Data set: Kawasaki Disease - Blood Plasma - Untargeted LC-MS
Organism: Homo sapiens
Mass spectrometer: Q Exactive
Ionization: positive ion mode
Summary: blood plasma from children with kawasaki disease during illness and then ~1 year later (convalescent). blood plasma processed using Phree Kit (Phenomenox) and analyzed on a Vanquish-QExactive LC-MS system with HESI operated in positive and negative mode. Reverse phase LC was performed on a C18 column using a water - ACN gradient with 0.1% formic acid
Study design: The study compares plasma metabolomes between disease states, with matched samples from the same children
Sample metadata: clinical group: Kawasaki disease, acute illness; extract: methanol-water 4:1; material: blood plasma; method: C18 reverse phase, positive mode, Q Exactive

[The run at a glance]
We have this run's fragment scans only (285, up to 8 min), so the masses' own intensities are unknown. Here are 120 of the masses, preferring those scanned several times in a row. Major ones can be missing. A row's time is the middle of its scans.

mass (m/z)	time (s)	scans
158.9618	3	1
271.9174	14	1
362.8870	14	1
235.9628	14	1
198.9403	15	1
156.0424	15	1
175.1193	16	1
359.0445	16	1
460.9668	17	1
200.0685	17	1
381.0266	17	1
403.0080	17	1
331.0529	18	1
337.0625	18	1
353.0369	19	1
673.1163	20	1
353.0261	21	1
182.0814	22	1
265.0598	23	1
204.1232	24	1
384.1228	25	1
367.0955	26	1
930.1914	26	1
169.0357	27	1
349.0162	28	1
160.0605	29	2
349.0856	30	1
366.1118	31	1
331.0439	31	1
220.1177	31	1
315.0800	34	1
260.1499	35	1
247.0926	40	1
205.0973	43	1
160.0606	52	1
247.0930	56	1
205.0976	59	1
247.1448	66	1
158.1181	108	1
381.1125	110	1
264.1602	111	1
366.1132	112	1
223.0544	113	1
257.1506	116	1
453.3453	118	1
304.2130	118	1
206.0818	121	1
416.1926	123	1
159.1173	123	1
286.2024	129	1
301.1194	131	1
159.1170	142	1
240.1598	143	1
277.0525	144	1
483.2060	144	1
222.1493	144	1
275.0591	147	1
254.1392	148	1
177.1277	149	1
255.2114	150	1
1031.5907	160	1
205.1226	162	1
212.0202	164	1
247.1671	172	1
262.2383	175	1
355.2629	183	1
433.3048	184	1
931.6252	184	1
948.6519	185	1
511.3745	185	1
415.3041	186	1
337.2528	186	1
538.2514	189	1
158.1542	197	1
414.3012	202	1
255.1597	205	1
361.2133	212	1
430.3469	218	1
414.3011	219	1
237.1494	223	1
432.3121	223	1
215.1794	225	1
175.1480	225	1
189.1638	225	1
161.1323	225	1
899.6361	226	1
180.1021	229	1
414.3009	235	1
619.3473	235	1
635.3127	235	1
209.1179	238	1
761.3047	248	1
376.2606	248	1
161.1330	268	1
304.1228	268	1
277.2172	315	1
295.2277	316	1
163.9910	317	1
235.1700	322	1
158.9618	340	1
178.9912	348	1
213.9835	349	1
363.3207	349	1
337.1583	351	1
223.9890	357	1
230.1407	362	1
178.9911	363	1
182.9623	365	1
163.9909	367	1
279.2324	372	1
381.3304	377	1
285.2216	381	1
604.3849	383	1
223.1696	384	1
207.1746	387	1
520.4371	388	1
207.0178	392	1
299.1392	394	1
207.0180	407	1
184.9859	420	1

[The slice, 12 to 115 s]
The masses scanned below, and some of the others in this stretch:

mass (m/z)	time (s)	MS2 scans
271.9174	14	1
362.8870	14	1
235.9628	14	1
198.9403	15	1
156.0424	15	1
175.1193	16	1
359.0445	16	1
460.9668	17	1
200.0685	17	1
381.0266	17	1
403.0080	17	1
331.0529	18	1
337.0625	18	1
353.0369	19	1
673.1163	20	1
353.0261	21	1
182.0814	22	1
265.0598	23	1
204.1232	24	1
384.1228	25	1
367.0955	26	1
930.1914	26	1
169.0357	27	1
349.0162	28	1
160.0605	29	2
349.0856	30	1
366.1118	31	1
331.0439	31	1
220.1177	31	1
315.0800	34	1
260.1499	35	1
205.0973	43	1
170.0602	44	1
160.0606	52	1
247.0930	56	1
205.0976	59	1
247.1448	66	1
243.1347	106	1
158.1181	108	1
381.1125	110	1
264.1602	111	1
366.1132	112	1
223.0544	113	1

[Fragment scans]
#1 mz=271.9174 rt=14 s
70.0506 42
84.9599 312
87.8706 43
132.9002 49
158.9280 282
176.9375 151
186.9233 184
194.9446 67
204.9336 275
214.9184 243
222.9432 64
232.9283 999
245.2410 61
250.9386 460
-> Likely inorganic or metal-containing ion. (p = 0.80)

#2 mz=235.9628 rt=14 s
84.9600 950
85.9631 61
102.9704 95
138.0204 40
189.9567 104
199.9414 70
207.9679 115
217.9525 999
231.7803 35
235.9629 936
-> Likely inorganic or metal-containing ion. (p = 0.80)

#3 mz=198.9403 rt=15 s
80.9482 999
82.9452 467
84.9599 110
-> Likely inorganic or metal-containing ion. (p = 0.80)

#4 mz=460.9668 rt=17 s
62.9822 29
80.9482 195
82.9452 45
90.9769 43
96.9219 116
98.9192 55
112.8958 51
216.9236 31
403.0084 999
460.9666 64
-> Likely inorganic or metal-containing ion. (p = 0.80)

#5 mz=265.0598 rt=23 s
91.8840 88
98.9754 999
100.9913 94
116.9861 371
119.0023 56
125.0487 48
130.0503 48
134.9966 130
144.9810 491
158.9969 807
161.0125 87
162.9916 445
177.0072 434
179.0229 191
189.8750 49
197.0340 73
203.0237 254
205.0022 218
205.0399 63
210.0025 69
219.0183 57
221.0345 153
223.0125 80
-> Likely calcium adduct ion: CaC6H15N3O6+. (p = 0.59)

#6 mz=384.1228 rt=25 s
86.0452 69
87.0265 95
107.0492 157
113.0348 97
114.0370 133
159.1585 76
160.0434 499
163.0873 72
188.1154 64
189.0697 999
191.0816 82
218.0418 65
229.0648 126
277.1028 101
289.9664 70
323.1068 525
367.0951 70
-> [M+H]+ of C16H21N3O6S; a weak lead is amoxicilloic acid, CC1(C)SC(C(NC(=O)C(N)c2ccc(O)cc2)C(=O)O)NC1C(=O)O or something close to it. A better scan would help confirm this. (p = 0.54).
Peak formulas, by exact mass:
367.0951 = C16H19N2O6S+
323.1068 = C15H19N2O4S+
277.1028 = C14H17N2O2S+
229.0648 = C9H13N2O3S+
218.0418 = C6H8N3O6+
191.0816 = C10H11N2O2+
163.0873 = C9H11N2O+
160.0434 = C6H10NO2S+
114.0370 = C5H8NS+
113.0348 = C4H5N2O2+
107.0492 = C7H7O+
87.0265 = C4H7S+

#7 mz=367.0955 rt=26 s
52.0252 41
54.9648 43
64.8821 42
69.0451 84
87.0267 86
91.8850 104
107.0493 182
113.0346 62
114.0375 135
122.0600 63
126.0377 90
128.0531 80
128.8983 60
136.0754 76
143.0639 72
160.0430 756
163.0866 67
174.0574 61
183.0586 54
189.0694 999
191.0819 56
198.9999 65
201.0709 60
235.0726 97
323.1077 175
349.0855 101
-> Comes out with scan 6, and together they fit one molecule, C16H21N3O6S, as [M+H]+ there and [M+H-NH3]+ here. That would make the ion C16H19N2O6S+.
Peak formulas, by exact mass:
349.0855 = C16H17N2O5S+
323.1077 = C15H19N2O4S+
235.0726 = C11H11N2O4+
191.0819 = C10H11N2O2+
183.0586 = C8H11N2OS+
174.0574 = C7H12NO2S+
163.0866 = C9H11N2O+
160.0430 = C6H10NO2S+
143.0639 = C6H11N2S+
136.0754 = C8H10NO+
128.0531 = C6H10NS+
126.0377 = C6H8NS+
122.0600 = C7H8NO+
114.0375 = C5H8NS+
113.0346 = C4H5N2O2+
107.0493 = C7H7O+
87.0267 = C4H7S+
69.0451 = C3H5N2+

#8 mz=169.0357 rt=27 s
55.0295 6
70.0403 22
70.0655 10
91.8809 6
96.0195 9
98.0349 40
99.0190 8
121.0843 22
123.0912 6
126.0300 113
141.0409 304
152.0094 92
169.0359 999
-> C5H4N4O3, seen as [M+H]+. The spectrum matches Uric acid, O=c1[nH]c(=O)c2[nH]c(=O)[nH]c2[nH]1 (MSI level 2). Class: Organoheterocyclic compounds / Imidazopyrimidines.
Peak formulas, by exact mass:
169.0359 = C5H5N4O3+ (precursor)
141.0409 = C4H5N4O2+
126.0300 = C4H4N3O2+
99.0190 = C3H3N2O2+
98.0349 = C3H4N3O+
96.0195 = C3H2N3O+
55.0295 = C2H3N2+

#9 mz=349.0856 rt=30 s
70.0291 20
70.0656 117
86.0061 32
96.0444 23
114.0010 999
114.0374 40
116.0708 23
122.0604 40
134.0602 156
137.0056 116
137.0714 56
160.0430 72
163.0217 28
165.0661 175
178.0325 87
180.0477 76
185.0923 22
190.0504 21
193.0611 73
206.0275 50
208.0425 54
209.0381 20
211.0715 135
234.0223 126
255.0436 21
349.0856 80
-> Ion C16H17N2O5S+, likely [M+H]+ of C16H16N2O5S; structure open. (p = 0.94). Likely class: Peptidomimetics.
Peak formulas, by exact mass:
349.0856 = C16H17N2O5S+ (precursor)
234.0223 = C11H8NO3S+
211.0715 = C9H11N2O4+
208.0425 = C10H10NO2S+
206.0275 = C10H8NO2S+
193.0611 = C9H9N2O3+
180.0477 = C9H10NOS+
178.0325 = C9H8NOS+
165.0661 = C8H9N2O2+
160.0430 = C6H10NO2S+
137.0714 = C7H9N2O+
137.0056 = C7H5OS+
134.0602 = C8H8NO+
122.0604 = C7H8NO+
114.0374 = C5H8NS+
114.0010 = C4H4NOS+
70.0656 = C4H8N+

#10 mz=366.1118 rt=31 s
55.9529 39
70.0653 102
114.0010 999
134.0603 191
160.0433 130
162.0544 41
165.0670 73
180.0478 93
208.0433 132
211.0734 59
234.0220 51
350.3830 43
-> Putatively Amoxicillin (C16H19N3O5S, [M+H]+): C1(=O)C(NC(=O)C(N)c2ccc(O)cc2)C2SC(C)(C)C(C(=O)O)N12 Stereochemistry is not determined. (Organoheterocyclic compounds > Lactams).
Peak formulas, by exact mass:
234.0220 = C11H8NO3S+
208.0433 = C10H10NO2S+
180.0478 = C9H10NOS+
165.0670 = C8H9N2O2+ (*NC(=O)C(N)c1ccc(O)cc1)
162.0544 = C9H8NO2+
160.0433 = C6H10NO2S+
134.0603 = C8H8NO+
114.0010 = C4H4NOS+
70.0653 = C4H8N+

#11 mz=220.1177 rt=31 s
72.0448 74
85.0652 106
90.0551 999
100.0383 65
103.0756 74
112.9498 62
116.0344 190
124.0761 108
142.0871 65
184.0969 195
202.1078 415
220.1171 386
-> [M+H]+ of pantothenic acid (C9H17NO5); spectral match. CC(C)(CO)C(O)C(=O)NCCC(=O)O. (Organic oxygen compounds > Organooxygen compounds).
Peak formulas, by exact mass:
220.1171 = C9H18NO5+ (precursor)
202.1078 = C9H16NO4+
184.0969 = C9H14NO3+
142.0871 = C7H12NO2+
124.0761 = C7H10NO+
116.0344 = C4H6NO3+ (*C(=O)NCCC(=O)O)
103.0756 = C5H11O2+ (*C(O)C(C)(C)CO)
100.0383 = C4H6NO2+
90.0551 = C3H8NO2+
85.0652 = C5H9O+
72.0448 = C3H6NO+

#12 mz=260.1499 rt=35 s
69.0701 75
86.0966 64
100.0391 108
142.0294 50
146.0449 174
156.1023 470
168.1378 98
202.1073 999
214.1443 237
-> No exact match. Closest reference: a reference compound, CC(=O)OCC(NC(CC(C)C)C(=O)O)C(=O)O ([M+H]+ 262.1285), shifted by -1.9793 (+CH2 -O). So [M+H]+ of C12H21NO5. The scaffold is a hypothesis.
Peak formulas, by exact mass:
214.1443 = C11H20NO3+
202.1073 = C9H16NO4+
168.1378 = C10H18NO+
156.1023 = C8H14NO2+
146.0449 = C5H8NO4+
100.0391 = C4H6NO2+
86.0966 = C5H12N+
69.0701 = C5H9+

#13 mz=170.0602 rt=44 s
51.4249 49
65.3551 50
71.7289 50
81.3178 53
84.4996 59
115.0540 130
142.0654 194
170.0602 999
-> Composition C11H8NO+; not identified further. (p = 1.00).
Structure candidates, most likely first:
3-amino-2-naphthoic acid, Nc1cc2ccccc2cc1C(=O)O as [M+H-H2O]+, p=0.13
Indoleacrylic acid, O=C(O)C=Cc1c[nH]c2ccccc12 as [M+H-H2O]+, p=0.04
pyrrolo[1,2-a]indol-4-one, O=C1c2ccccc2-n2cccc21 as [M+H]+, p=0.04
2H-indeno[1,2-c]pyrrol-4-one, O=C1c2ccccc2-c2c[nH]cc21 as [M+H]+, p=0.03
1H-indeno[1,2-b]pyrrol-4-one, O=C1c2ccccc2-c2[nH]ccc21 as [M+H]+, p=0.03
other, p=0.73
Peak formulas, by exact mass:
170.0602 = C11H8NO+ (precursor)
142.0654 = C10H8N+
115.0540 = C9H7+

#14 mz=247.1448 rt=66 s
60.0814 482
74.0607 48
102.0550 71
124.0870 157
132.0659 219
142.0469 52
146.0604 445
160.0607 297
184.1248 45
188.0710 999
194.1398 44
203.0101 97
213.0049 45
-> Composition C14H19N2O2+; not identified further. (p = 1.00). Likely class: Carboxylic acids and derivatives.
Peak formulas, by exact mass:
188.0710 = C11H10NO2+
146.0604 = C9H8NO+
102.0550 = C4H8NO2+
74.0607 = C3H8NO+
60.0814 = C3H10N+

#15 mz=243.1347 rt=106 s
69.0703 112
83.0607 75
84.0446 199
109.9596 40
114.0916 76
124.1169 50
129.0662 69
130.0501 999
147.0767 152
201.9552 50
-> Ion C11H19N2O4+, likely [M+H]+ of C11H18N2O4; structure open. (p = 0.73). Likely class: Carboxylic acids and derivatives.
Peak formulas, by exact mass:
147.0767 = C5H11N2O3+
130.0501 = C5H8NO3+
129.0662 = C5H9N2O2+
114.0916 = C6H12NO+
84.0446 = C4H6NO+
83.0607 = C4H7N2+
69.0703 = C5H9+

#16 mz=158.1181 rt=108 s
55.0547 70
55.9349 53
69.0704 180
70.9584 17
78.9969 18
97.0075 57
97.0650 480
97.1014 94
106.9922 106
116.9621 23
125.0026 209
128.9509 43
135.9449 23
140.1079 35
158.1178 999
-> Composition C8H16NO2+; not identified further. (p = 1.00).
Peak formulas, by exact mass:
158.1178 = C8H16NO2+ (precursor)
140.1079 = C8H14NO+
97.1014 = C7H13+
97.0650 = C6H9O+
69.0704 = C5H9+
55.0547 = C4H7+

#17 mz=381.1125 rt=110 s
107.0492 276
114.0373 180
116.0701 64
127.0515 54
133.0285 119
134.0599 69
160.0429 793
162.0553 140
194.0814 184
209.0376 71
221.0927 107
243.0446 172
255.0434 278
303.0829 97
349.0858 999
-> Ion C17H21N2O6S+, likely [M+H]+ of C17H20N2O6S; structure open. (p = 0.98). Likely class: Peptidomimetics.
Structure candidates for C17H20N2O6S [M+H]+, most likely first:
COC1(NC(=O)COc2ccccc2)C(=O)N2C(C(=O)O)C(C)(C)SC21, p=0.13
other, p=0.87
Peak formulas, by exact mass:
349.0858 = C16H17N2O5S+
255.0434 = C10H11N2O4S+
243.0446 = C9H11N2O4S+
221.0927 = C11H13N2O3+
194.0814 = C10H12NO3+
162.0553 = C9H8NO2+
160.0429 = C6H10NO2S+
134.0599 = C8H8NO+
133.0285 = C8H5O2+
127.0515 = C5H7N2O2+
116.0701 = C5H10NO2+
114.0373 = C5H8NS+
107.0492 = C7H7O+

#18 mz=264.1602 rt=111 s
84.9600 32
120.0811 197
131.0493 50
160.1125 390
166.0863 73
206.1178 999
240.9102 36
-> Ion C15H22NO3+, likely [M+H]+ of C15H21NO3; structure open. (p = 0.96). Likely class: Carboxylic acids and derivatives.
Structure candidates for C15H21NO3 [M+H]+, most likely first:
CC(=O)CC(C)(C)NC(Cc1ccccc1)C(=O)O (in silico), p=0.11
other, p=0.89
Peak formulas, by exact mass:
206.1178 = C12H16NO2+
166.0863 = C9H12NO2+
160.1125 = C11H14N+
131.0493 = C9H7O+
120.0811 = C8H10N+

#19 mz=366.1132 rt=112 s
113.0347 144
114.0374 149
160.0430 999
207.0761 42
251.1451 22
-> Ion C16H20N3O5S+, likely [M+H]+ of C16H19N3O5S; structure open. (p = 0.99). Likely class: Peptidomimetics.
Structure candidates for C16H19N3O5S [M+H]+, most likely first:
amoxicillin diketopiperazine, CC1(C)SC(C2NC(=O)C(c3ccc(O)cc3)NC2=O)NC1C(=O)O, p=0.18
other, p=0.82
Peak formulas, by exact mass:
207.0761 = C10H11N2O3+
160.0430 = C6H10NO2S+
114.0374 = C5H8NS+
113.0347 = C4H5N2O2+

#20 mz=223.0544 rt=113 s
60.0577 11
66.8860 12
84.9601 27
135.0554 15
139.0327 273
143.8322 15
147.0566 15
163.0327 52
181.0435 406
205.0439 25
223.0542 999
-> Ion C10H11N2O2S+, likely [M+H]+ of C10H10N2O2S; structure open. (p = 0.87).
Peak formulas, by exact mass:
223.0542 = C10H11N2O2S+ (precursor)
205.0439 = C10H9N2OS+
181.0435 = C8H9N2OS+
163.0327 = C8H7N2S+
139.0327 = C6H7N2S+

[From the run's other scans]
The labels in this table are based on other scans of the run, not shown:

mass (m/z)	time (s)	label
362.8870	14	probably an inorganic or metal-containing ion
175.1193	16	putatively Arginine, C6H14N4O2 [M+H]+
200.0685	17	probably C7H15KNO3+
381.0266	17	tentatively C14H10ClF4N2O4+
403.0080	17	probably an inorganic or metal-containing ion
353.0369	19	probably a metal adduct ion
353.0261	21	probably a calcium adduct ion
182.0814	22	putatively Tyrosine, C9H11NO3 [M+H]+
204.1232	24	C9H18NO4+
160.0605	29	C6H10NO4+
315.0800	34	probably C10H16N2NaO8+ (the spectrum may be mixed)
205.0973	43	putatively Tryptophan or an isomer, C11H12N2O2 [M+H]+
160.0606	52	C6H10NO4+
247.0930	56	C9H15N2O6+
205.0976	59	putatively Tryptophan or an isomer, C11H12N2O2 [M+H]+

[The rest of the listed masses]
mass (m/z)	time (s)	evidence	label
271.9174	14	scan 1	probably an inorganic or metal-containing ion
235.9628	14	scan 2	probably an inorganic or metal-containing ion
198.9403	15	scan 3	probably an inorganic or metal-containing ion
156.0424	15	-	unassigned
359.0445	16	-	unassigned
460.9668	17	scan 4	probably an inorganic or metal-containing ion
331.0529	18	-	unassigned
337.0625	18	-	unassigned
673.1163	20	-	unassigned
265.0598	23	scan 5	probably a calcium adduct ion
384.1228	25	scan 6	tentatively amoxicilloic acid or an isomer, C16H21N3O6S [M+H]+
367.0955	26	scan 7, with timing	probably [M+H-NH3]+ of the molecule that gives 384.1228 (tentatively amoxicilloic acid or an isomer)
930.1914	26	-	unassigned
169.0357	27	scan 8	putatively Uric acid, C5H4N4O3 [M+H]+
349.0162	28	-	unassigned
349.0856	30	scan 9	probably C16H16N2O5S [M+H]+
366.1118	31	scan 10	putatively Amoxicillin, C16H19N3O5S [M+H]+
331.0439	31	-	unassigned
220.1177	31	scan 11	putatively pantothenic acid, C9H17NO5 [M+H]+
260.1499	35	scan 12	probably C12H21NO5 [M+H]+
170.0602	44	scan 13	C11H8NO+
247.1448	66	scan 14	C14H19N2O2+
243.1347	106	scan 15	probably C11H18N2O4 [M+H]+
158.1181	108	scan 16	C8H16NO2+
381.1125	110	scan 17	probably C17H20N2O6S [M+H]+
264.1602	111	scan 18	probably C15H21NO3 [M+H]+
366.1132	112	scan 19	probably C16H19N3O5S [M+H]+
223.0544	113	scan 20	probably C10H10N2O2S [M+H]+

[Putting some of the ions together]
- At 25 s, 2 masses probably come from one molecule, tentatively amoxicilloic acid or an isomer (C16H21N3O6S): 384.1228 [M+H]+ and 367.0955 [M+H-NH3]+.